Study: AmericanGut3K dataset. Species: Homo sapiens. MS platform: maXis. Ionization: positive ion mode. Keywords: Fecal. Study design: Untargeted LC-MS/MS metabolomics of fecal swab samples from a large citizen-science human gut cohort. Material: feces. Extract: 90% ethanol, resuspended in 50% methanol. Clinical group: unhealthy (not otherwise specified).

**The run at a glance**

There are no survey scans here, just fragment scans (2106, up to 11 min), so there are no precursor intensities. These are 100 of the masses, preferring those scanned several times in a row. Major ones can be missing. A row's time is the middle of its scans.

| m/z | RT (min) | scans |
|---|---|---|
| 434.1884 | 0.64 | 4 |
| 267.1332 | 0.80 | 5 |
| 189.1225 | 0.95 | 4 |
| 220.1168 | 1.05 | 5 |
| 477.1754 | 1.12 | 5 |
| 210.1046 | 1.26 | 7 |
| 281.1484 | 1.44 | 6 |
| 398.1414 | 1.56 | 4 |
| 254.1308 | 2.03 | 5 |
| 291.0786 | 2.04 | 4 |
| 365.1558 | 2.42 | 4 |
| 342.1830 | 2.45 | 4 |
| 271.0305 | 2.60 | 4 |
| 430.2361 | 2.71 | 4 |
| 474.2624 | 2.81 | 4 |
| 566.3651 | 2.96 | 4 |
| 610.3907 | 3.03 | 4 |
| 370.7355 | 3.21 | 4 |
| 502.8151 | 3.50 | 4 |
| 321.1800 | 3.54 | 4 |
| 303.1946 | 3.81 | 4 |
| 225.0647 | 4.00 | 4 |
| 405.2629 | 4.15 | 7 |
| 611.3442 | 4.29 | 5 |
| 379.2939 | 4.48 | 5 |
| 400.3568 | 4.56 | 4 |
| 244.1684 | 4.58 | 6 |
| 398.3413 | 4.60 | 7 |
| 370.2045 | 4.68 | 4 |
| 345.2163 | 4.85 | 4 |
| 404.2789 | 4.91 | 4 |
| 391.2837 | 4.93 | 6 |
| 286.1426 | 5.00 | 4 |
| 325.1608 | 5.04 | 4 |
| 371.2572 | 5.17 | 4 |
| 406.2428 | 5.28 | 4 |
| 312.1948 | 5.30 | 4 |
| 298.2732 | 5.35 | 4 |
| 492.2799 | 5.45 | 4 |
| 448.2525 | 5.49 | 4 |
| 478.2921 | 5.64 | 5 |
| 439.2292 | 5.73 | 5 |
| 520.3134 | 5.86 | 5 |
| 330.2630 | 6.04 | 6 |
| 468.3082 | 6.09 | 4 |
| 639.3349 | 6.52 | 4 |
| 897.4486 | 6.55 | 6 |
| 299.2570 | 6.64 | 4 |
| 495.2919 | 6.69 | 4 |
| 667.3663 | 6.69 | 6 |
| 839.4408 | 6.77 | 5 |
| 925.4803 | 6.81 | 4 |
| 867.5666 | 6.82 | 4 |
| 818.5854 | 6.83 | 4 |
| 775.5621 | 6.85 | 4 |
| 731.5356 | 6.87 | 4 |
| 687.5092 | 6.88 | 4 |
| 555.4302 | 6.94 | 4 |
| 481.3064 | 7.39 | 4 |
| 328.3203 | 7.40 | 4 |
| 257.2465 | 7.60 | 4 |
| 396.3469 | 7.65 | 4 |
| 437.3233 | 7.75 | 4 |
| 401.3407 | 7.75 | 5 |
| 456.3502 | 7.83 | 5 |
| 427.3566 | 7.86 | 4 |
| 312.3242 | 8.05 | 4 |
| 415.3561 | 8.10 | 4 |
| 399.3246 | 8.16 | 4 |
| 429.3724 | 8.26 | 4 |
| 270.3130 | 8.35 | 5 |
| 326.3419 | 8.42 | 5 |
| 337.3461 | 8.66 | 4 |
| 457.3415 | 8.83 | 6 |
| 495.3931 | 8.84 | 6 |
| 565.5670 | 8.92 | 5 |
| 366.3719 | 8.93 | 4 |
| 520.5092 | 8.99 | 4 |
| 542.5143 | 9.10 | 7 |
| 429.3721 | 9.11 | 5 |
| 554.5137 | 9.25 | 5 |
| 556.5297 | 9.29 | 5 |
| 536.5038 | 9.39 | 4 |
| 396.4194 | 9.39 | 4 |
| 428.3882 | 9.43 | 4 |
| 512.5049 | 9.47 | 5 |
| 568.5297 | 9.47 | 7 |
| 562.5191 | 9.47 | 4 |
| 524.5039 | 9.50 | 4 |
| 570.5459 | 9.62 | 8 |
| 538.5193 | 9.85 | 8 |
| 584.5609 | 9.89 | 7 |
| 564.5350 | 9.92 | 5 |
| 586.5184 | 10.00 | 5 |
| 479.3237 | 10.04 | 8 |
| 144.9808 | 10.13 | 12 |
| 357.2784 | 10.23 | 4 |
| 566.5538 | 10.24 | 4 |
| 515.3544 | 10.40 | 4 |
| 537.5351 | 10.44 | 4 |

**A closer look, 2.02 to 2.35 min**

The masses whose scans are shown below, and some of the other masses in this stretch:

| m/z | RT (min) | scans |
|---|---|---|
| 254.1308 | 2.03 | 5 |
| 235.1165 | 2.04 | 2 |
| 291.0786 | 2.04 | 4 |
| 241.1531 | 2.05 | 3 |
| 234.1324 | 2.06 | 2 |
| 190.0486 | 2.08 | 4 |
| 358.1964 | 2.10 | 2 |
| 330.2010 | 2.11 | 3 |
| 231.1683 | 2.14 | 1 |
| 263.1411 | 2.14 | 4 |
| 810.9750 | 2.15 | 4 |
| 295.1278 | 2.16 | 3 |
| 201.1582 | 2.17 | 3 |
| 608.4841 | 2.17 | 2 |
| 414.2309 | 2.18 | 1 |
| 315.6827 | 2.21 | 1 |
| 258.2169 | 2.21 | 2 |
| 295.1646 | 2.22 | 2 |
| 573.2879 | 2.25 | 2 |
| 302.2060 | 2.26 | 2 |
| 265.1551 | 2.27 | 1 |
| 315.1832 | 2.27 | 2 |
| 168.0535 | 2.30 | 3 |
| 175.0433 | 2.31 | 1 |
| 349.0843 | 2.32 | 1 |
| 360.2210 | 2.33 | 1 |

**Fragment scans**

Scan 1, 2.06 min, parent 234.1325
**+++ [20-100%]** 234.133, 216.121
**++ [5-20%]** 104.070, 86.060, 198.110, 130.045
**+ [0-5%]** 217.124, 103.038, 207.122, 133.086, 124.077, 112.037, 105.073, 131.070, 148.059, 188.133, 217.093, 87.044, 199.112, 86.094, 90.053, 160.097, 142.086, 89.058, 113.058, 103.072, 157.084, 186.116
Tentatively Hopantenic acid, CC(C)(CO)C(O)C(=O)NCCCC(=O)O or a related isomer (C10H19NO5, [M+H]+).
Peak assignments: 234.133 precursor; 216.121 C10H18NO4+ (loss of H2O); 207.122 C9H19O5+ (loss of HCN); 198.110 C10H16NO3+ (loss of 2 H2O); 160.097 C7H14NO3+ (loss of C3H6O2); 157.084 C8H13O3+ (loss of C2H7NO2); 148.059 C5H10NO4+ (loss of C5H10O); 142.086 C7H12NO2+ (loss of C3H8O3); 133.086 C6H13O3+; 131.070 C6H11O3+; 113.058 C6H9O2+; 104.070 C4H10NO2+; 103.038 C4H7O3+; 90.053 C3H8NO2+; 89.058 C4H9O2+; 87.044 C4H7O2+; 86.060 C4H8NO+
Possible structures for C10H19NO5 [M+H]+ (probability): Hopantenic acid, CC(C)(CO)C(O)C(=O)NCCCC(=O)O: 0.33; CC(CNC(=O)C(O)C(C)(C)CO)C(=O)O: 0.29; CC(CC(=O)O)NC(=O)C(O)C(C)(C)CO: 0.03; not listed: 0.35

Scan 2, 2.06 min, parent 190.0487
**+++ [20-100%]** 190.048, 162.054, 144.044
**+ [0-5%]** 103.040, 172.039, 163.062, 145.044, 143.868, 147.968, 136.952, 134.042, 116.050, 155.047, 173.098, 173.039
Likely Kynurenic acid, O=C(O)c1cc(=O)c2ccccc2[nH]1 (C10H7NO3, [M+H]+). Class: Quinolines and derivatives.
Peak assignments: 190.048 precursor; 172.039 C10H6NO2+ (loss of H2O); 162.054 C9H8NO2+ (loss of CO); 144.044 C9H6NO+ (loss of CH2O2)
Possible structures for C10H7NO3 [M+H]+ (probability): Kynurenic acid, O=C(O)c1cc(=O)c2ccccc2[nH]1: 0.77; 8-hydroxy-2-quinolinecarboxylic acid, O=C(O)c1ccc2cccc(O)c2n1: 0.05; not listed: 0.18

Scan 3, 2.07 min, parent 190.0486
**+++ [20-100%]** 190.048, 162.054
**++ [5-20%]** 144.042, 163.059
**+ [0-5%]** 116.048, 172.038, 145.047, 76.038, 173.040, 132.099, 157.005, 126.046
Likely Kynurenic acid, O=C(O)c1cc(=O)c2ccccc2[nH]1 (C10H7NO3, [M+H]+). Class: Quinolines and derivatives.
Peak assignments: 190.048 precursor; 172.038 C10H6NO2+ (loss of H2O); 162.054 C9H8NO2+ (loss of CO); 144.042 C9H6NO+ (loss of CH2O2); 116.048 C8H6N+ (loss of C2H2O3)
Possible structures for C10H7NO3 [M+H]+ (probability): Kynurenic acid, O=C(O)c1cc(=O)c2ccccc2[nH]1: 0.78; 8-hydroxy-2-quinolinecarboxylic acid, O=C(O)c1ccc2cccc(O)c2n1: 0.05; not listed: 0.17

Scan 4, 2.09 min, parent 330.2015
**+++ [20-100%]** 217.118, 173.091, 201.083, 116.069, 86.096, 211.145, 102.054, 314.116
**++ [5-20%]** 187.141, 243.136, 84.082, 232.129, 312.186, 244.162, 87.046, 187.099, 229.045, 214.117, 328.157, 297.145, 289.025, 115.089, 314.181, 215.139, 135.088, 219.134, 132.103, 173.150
Small ions: 116.069 C5H10NO2+, 102.054 C4H8NO2+, 86.096 C5H12N+. Commonly read as 86.096 (leucine or isoleucine immonium), though other structures fit.

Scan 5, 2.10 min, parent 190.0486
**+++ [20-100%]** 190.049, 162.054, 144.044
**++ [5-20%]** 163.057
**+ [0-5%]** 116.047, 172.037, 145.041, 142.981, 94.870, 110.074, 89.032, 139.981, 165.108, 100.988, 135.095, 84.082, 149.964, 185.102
Likely formula C10H7NO3 ([M+H]+, ion C10H8NO3+). This scan alone may not settle the call.
Peak assignments: 190.049 precursor; 172.037 C10H6NO2+ (loss of H2O); 162.054 C9H8NO2+ (loss of CO); 144.044 C9H6NO+ (loss of CH2O2)
Possible structures for C10H7NO3 [M+H]+ (probability): Kynurenic acid, O=C(O)c1cc(=O)c2ccccc2[nH]1: 0.28; 8-hydroxy-2-quinolinecarboxylic acid, O=C(O)c1ccc2cccc(O)c2n1: 0.09; not listed: 0.63

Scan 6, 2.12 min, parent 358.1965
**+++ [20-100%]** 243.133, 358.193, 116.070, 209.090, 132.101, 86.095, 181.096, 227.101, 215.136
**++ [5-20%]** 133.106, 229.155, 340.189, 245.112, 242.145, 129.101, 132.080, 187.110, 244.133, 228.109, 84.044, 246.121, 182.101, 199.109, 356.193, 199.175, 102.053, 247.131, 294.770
Likely formula C16H27N3O6 ([M+H]+, ion C16H28N3O6+).
Peak assignments: 358.193 precursor; 247.131 C15H19O3+; 246.121 C13H16N3O2+; 245.112 C10H17N2O5+; 244.133 C15H18NO2+; 243.133 C11H19N2O4+; 229.155 C11H21N2O3+; 227.101 C10H15N2O4+; 215.136 C10H19N2O3+; 209.090 C10H13N2O3+; 199.109 C14H15O+; 187.110 C13H15O+; 181.096 C9H13N2O2+; 132.101 C6H14NO2+; 132.080 C9H10N+; 129.101 C6H13N2O+; 116.070 C5H10NO2+; 102.053 C4H8NO2+; 86.095 C5H12N+; 84.044 C4H6NO+
Possible structures for C16H27N3O6 [M+H]+ (probability): Ile-Glu-Pro, CCC(C)C(N)C(=O)NC(CCC(=O)O)C(=O)N1CCCC1C(=O)O: 0.15; Leu-Glu-Pro, CC(C)CC(N)C(=O)NC(CCC(=O)O)C(=O)N1CCCC1C(=O)O: 0.09; Glu-Leu-Pro, CC(C)CC(NC(=O)C(N)CCC(=O)O)C(=O)N1CCCC1C(=O)O: 0.08; Glu-Ile-Pro, CCC(C)C(NC(=O)C(N)CCC(=O)O)C(=O)N1CCCC1C(=O)O: 0.08; not listed: 0.60

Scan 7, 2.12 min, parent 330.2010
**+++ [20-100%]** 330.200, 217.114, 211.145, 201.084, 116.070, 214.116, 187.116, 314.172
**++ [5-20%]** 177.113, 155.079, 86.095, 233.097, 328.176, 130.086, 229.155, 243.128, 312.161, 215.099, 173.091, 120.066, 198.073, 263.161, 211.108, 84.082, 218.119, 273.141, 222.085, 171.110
Best ion formula, uncertain: C15H28N3O5+. This scan alone may not settle the call.

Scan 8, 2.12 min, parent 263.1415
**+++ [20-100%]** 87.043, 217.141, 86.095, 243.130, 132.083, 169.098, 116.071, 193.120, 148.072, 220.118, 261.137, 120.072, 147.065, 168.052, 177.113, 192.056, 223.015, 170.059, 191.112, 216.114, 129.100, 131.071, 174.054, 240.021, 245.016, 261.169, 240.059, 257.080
Small ions: 87.043 C4H7O2+, 86.095 C5H12N+. Commonly read as 86.095 (leucine or isoleucine immonium), though other structures fit.

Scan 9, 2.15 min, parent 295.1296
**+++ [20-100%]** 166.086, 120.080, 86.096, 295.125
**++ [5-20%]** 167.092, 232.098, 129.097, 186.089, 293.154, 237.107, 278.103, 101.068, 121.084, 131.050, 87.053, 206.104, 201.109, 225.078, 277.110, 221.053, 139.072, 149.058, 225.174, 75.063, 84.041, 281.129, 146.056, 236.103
Likely Glutamylphenylalanine, NC(CCC(=O)NC(Cc1ccccc1)C(=O)O)C(=O)O (C14H18N2O5, [M+H]+). Class: Carboxylic acids and derivatives.
Peak assignments: 295.125 precursor; 221.053 C10H9N2O4+ (loss of C4H10O); 186.089 C12H12NO+; 166.086 C9H12NO2+; 149.058 C9H9O2+; 131.050 C9H7O+; 120.080 C8H10N+ phenylalanine immonium; 86.096 C5H12N+
Possible structures for C14H18N2O5 [M+H]+ (probability): Glutamylphenylalanine, NC(CCC(=O)NC(Cc1ccccc1)C(=O)O)C(=O)O: 0.79; not listed: 0.21

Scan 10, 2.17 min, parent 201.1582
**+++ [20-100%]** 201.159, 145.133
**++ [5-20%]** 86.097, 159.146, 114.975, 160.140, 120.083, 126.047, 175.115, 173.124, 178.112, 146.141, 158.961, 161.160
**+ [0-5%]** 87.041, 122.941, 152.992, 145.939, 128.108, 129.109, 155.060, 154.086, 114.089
Best ion formula, uncertain: C10H21N2O2+.

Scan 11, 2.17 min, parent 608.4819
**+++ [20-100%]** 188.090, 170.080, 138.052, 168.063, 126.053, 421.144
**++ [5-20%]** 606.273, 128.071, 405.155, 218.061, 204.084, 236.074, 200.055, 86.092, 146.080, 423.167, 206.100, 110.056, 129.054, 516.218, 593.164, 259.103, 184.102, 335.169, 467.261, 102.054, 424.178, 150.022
Small ions: 146.080 C6H12NO3+, 128.071 C6H10NO2+, 102.054 C4H8NO2+.

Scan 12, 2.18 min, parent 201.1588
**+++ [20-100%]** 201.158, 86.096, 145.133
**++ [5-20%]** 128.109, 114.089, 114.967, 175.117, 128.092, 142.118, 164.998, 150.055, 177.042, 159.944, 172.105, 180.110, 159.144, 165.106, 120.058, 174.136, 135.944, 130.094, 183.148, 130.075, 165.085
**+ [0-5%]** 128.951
Likely formula C10H20N2O2 ([M+H]+, ion C10H21N2O2+).

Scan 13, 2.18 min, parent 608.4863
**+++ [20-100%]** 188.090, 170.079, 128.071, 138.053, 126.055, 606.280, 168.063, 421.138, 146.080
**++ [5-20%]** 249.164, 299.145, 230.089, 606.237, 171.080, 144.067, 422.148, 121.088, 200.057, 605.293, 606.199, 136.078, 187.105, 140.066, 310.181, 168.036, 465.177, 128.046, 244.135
Small ions: 146.080 C6H12NO3+, 128.071 C6H10NO2+, 126.055 C6H8NO2+.

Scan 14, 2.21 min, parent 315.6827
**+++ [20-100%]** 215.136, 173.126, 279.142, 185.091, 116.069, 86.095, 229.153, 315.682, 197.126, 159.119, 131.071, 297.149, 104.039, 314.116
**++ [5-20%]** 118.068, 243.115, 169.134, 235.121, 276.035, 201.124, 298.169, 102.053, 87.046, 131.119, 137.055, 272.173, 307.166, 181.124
Small ions: 86.095 C5H12N+. Commonly read as 86.095 (leucine or isoleucine immonium), though other structures fit.

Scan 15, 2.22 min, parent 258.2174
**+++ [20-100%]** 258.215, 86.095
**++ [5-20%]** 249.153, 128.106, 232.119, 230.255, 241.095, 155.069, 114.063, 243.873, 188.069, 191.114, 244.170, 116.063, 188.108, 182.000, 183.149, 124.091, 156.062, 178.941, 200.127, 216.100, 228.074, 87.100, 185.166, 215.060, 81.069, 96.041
Small ions: 86.095 C5H12N+. Commonly read as 86.095 (leucine or isoleucine immonium), though other structures fit.

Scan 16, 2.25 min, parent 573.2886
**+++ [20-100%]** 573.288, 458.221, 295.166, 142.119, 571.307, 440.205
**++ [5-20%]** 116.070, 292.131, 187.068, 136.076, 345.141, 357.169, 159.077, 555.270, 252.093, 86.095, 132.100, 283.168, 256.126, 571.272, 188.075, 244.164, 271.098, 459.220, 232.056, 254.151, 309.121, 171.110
Small ions: 136.076 C8H10NO+, 116.070 C5H10NO2+, 86.095 C5H12N+. Commonly read as 136.076 (tyrosine immonium), 86.095 (leucine or isoleucine immonium), though other structures fit.

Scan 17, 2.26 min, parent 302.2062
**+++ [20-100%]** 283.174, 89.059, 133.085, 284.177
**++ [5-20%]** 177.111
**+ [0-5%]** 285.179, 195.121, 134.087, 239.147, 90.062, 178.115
Likely magnesium adduct ion: MgC16H31O2Na+.

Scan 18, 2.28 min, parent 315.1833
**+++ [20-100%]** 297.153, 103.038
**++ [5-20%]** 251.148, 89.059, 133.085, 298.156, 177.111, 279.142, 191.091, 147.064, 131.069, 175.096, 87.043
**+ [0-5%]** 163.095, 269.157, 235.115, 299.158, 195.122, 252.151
Likely magnesium adduct ion: MgC15H31O3S+.

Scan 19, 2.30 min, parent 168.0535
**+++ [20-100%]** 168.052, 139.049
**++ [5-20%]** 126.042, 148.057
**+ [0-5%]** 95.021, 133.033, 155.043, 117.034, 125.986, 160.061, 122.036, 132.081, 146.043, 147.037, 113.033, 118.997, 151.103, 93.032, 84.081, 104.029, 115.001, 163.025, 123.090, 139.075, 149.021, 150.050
Precursor loses C2H2O to 126.042.

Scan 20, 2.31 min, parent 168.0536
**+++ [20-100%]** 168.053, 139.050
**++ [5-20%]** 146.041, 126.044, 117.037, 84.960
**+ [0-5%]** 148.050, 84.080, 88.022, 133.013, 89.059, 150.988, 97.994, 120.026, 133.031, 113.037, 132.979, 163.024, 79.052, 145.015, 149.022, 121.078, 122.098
Precursor loses C2H2O to 126.044. Small ions: 89.059 C4H9O2+.

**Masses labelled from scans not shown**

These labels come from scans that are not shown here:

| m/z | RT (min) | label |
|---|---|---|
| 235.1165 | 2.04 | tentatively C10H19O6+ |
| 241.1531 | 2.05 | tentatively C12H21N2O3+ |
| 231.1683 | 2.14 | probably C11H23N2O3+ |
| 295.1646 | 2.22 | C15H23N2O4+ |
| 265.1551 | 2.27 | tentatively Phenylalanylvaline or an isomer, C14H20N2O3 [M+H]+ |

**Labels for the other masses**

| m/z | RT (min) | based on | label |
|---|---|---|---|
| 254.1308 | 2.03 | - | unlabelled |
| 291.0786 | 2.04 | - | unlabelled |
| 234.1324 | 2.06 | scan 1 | tentatively Hopantenic acid or an isomer, C10H19NO5 [M+H]+ |
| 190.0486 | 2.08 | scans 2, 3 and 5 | likely Kynurenic acid, C10H7NO3 [M+H]+ |
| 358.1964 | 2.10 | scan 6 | probably C16H27N3O6 [M+H]+ |
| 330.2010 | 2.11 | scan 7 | tentatively C15H28N3O5+ |
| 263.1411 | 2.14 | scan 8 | unlabelled |
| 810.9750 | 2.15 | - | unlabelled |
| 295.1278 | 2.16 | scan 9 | likely Glutamylphenylalanine, C14H18N2O5 [M+H]+ |
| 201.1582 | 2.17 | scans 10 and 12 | probably C10H20N2O2 [M+H]+ |
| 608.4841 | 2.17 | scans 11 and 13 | unlabelled |
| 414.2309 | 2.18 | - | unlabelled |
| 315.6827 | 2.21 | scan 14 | unlabelled |
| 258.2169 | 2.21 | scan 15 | unlabelled |
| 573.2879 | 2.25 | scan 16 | unlabelled |
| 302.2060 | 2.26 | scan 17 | probably a magnesium adduct ion |
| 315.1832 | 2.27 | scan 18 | probably a magnesium adduct ion, in a PEG-type series, so probably a contaminant |
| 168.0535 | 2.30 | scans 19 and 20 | unlabelled |
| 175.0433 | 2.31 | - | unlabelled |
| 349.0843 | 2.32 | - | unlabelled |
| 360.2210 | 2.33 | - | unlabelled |